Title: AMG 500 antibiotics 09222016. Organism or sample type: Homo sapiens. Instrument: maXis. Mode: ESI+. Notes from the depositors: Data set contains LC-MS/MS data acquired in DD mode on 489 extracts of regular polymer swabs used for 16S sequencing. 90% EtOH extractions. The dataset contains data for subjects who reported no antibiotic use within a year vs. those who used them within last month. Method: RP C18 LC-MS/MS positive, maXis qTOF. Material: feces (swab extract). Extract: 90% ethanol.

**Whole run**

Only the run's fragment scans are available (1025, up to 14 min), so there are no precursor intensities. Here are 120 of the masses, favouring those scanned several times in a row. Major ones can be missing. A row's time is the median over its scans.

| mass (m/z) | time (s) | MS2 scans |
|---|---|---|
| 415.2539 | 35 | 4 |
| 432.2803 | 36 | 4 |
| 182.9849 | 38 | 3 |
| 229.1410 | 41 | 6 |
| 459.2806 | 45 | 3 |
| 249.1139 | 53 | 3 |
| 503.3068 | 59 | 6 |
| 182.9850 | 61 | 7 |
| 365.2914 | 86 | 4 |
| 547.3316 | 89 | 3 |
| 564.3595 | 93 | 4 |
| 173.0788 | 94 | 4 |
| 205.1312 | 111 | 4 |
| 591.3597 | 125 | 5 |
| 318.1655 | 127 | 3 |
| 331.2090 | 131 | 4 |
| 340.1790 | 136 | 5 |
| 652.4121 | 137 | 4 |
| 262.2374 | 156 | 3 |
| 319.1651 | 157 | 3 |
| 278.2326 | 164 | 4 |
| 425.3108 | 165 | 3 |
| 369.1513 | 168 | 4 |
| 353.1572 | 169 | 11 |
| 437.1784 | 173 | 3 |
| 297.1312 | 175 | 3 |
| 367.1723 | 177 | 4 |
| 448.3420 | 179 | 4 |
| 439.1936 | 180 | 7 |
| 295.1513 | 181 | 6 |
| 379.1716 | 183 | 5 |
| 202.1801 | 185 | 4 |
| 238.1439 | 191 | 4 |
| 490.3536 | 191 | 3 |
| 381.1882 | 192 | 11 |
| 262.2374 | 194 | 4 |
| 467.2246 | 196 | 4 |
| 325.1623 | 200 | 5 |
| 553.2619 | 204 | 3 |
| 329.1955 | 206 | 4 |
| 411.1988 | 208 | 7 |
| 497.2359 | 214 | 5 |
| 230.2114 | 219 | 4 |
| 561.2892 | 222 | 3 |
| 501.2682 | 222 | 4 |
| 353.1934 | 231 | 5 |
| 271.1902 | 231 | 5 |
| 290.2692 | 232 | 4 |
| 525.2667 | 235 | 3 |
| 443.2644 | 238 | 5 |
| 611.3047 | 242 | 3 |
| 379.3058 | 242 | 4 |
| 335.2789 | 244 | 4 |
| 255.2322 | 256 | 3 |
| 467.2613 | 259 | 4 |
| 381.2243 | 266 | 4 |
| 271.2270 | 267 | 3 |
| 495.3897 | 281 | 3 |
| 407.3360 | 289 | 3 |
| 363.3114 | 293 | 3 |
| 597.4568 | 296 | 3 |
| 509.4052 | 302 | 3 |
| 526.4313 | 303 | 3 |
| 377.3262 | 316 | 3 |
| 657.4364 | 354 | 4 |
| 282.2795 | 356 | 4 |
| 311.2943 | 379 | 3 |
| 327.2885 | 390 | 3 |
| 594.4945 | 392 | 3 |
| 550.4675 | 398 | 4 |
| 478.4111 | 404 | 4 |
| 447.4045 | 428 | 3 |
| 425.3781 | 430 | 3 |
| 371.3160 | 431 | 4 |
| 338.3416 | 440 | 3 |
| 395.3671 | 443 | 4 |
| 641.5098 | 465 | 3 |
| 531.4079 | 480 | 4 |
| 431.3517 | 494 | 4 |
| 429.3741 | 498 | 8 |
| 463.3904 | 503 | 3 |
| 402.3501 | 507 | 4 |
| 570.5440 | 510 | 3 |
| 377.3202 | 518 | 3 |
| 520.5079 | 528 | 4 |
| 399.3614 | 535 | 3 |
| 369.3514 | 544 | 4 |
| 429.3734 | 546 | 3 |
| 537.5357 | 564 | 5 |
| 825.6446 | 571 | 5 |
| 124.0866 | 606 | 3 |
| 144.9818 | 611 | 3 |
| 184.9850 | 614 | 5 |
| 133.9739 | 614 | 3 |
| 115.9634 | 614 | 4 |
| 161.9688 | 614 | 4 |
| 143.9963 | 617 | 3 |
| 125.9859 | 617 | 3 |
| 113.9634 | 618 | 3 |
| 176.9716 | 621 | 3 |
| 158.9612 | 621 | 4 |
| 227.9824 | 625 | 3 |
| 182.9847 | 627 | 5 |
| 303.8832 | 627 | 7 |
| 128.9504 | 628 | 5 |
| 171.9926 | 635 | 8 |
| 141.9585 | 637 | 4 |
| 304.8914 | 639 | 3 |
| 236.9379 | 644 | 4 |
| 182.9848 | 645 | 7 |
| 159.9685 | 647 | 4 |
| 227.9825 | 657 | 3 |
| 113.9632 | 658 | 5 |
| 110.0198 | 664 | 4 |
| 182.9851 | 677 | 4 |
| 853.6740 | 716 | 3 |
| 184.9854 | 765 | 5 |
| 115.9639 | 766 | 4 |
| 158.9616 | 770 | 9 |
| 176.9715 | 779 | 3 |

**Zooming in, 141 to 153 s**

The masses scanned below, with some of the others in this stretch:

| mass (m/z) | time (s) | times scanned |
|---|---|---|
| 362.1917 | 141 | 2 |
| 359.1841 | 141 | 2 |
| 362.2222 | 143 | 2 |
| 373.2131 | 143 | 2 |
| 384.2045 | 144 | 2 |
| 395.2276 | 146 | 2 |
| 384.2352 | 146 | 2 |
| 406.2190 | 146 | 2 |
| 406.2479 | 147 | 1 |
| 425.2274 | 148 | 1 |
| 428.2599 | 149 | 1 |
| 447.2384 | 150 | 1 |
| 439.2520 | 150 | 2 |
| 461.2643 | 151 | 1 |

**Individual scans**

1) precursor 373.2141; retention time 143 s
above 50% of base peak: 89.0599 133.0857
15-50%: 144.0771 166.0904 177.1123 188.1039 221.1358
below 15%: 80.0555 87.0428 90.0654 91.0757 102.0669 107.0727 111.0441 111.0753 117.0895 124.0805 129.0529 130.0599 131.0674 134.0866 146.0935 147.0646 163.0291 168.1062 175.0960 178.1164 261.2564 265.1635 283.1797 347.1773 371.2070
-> Probably not a sample metabolite as such: magnesium adduct ion, MgC11H33N4O8+.

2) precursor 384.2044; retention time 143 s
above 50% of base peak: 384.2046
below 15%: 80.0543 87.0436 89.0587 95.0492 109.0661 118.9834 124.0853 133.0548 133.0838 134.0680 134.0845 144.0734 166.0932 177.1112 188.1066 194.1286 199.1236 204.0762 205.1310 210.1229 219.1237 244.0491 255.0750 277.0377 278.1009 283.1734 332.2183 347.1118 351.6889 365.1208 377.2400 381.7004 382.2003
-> Small ions: 95.0492 C6H7O+, 89.0587 C4H9O2+, 87.0436 C4H7O2+. Often a marker: 89.0587 (polyethylene glycol unit); isomers are possible.

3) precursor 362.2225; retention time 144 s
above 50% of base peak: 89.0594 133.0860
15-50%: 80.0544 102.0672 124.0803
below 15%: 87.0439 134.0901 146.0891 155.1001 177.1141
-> Small ions: 133.0860 C6H13O3+, 89.0594 C4H9O2+, 87.0439 C4H7O2+. Often a marker: 133.0860 (polyethylene glycol unit), 89.0594 (polyethylene glycol unit); isomers are possible.

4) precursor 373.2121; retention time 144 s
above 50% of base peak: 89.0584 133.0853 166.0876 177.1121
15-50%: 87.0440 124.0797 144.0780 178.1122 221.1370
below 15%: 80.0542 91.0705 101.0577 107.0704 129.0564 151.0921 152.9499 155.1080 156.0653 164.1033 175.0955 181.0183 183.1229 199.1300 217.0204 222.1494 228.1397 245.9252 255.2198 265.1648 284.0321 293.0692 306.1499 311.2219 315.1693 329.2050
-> Probably not a sample metabolite as such: magnesium adduct ion, MgC11H33N4O8+.

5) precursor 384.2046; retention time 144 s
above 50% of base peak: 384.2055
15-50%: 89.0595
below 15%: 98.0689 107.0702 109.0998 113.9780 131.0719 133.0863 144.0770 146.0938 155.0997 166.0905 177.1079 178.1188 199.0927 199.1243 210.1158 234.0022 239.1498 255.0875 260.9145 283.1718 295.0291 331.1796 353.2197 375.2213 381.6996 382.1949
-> Small ions: 133.0863 C6H13O3+, 107.0702 C4H11O3+, 89.0595 C4H9O2+. Often a marker: 133.0863 (polyethylene glycol unit), 89.0595 (polyethylene glycol unit); isomers are possible.

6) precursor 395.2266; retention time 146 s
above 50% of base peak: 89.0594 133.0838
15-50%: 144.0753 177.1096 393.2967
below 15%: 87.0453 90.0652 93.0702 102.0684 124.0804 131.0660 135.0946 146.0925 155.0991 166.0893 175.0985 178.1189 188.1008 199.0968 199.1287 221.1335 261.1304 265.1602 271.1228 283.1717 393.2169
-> Best ion formula, uncertain: C18H35O9+. A better scan would help confirm this. Much of the strong signal is not assigned to this ion.

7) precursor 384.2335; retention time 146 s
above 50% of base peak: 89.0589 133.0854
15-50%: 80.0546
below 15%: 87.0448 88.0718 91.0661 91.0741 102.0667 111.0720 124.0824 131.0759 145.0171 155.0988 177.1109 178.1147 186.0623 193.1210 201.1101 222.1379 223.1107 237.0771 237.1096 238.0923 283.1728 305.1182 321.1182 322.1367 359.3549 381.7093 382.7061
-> Small ions: 89.0589 C4H9O2+, 87.0448 C4H7O2+. Often a marker: 89.0589 (polyethylene glycol unit); isomers are possible.

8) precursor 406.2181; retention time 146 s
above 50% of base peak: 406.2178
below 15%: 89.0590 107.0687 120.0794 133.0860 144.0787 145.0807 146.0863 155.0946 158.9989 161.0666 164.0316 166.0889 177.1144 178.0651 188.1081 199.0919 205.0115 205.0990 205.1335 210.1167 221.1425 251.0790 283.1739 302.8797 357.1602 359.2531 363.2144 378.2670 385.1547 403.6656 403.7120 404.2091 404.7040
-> Small ions: 133.0860 C6H13O3+, 89.0590 C4H9O2+. Often a marker: 133.0860 (polyethylene glycol unit), 89.0590 (polyethylene glycol unit); isomers are possible.

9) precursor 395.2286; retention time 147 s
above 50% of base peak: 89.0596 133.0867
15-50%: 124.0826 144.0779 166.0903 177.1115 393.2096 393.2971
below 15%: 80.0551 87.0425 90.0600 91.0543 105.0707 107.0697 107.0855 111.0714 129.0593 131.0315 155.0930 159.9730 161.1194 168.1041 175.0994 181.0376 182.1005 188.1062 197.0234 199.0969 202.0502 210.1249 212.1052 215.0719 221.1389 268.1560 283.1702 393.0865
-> Best ion formula, uncertain: C18H35O9+. A better scan would help confirm this.

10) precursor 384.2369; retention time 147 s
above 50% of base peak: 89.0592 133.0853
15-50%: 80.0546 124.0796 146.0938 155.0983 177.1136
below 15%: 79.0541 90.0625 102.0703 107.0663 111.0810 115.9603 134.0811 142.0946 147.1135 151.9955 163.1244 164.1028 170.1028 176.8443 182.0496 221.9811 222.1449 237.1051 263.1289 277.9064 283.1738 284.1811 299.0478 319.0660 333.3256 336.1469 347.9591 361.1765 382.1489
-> Best ion formula, uncertain: C20H34NO6+. A better scan would help confirm this.
Annotated peaks: 79.0541: C6H7+ | 89.0592: C4H9O2+ | 111.0810: C7H11O+ | 133.0853: C6H13O3+ | 134.0811: C5H12NO3+ | 177.1136: C11H15NO+•

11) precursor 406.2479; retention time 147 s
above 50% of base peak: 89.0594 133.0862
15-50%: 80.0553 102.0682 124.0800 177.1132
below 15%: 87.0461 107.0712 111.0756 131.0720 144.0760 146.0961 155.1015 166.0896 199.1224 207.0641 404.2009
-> Small ions: 146.0961 C10H12N+, 144.0760 C5H10N3O2+, 133.0862 C6H13O3+, 89.0594 C4H9O2+. Often a marker: 133.0862 (polyethylene glycol unit), 89.0594 (polyethylene glycol unit); isomers are possible.

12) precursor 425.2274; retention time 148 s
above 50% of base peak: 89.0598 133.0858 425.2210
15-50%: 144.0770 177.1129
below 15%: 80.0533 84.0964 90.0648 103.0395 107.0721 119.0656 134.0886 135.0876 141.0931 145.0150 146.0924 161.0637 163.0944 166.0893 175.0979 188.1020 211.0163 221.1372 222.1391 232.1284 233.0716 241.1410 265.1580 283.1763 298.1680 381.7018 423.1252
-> Small ions: 133.0858 C6H13O3+, 103.0395 C4H7O3+, 89.0598 C4H9O2+. Often a marker: 133.0858 (polyethylene glycol unit), 89.0598 (polyethylene glycol unit); isomers are possible.

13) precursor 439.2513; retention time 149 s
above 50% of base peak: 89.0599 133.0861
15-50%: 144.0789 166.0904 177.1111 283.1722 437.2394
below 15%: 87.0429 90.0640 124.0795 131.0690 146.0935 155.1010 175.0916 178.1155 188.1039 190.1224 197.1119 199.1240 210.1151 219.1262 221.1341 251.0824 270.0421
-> Small ions: 133.0861 C6H13O3+, 89.0599 C4H9O2+, 87.0429 C4H7O2+. Often a marker: 133.0861 (polyethylene glycol unit), 89.0599 (polyethylene glycol unit); isomers are possible.

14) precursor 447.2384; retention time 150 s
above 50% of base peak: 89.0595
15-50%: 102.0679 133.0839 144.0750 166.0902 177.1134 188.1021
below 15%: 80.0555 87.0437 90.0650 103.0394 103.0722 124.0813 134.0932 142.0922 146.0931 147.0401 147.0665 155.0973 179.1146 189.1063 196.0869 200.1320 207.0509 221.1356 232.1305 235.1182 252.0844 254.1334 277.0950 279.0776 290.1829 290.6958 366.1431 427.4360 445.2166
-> Best ion formula, uncertain: C25H35O7+. A better scan would help confirm this.

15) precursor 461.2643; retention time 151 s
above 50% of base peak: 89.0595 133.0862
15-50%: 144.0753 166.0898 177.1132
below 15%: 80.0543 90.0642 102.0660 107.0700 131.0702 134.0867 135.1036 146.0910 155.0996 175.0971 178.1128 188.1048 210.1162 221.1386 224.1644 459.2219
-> Small ions: 133.0862 C6H13O3+, 131.0702 C6H11O3+, 107.0700 C4H11O3+, 89.0595 C4H9O2+. Often a marker: 133.0862 (polyethylene glycol unit), 89.0595 (polyethylene glycol unit); isomers are possible.

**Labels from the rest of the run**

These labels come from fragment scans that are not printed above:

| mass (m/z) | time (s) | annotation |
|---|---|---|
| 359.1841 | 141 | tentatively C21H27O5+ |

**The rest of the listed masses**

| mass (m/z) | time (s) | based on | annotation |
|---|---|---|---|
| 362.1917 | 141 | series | probably a PEG-type polymer or detergent, in a series with steps of C2H4O |
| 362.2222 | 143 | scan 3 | unknown |
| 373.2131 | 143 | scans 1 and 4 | probably a magnesium adduct ion |
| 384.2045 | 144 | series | probably a PEG-type polymer or detergent, in a series with steps of C2H4O |
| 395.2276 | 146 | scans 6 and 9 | tentatively C18H35O9+ (the spectrum may be mixed) |
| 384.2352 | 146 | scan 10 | tentatively C20H34NO6+ |
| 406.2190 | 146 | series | probably a PEG-type polymer or detergent, in a series with steps of C2H4O |
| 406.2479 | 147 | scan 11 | unknown |
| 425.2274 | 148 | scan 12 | unknown |
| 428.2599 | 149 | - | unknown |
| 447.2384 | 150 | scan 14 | tentatively C25H35O7+ |
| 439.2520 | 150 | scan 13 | unknown |
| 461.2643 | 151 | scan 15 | unknown |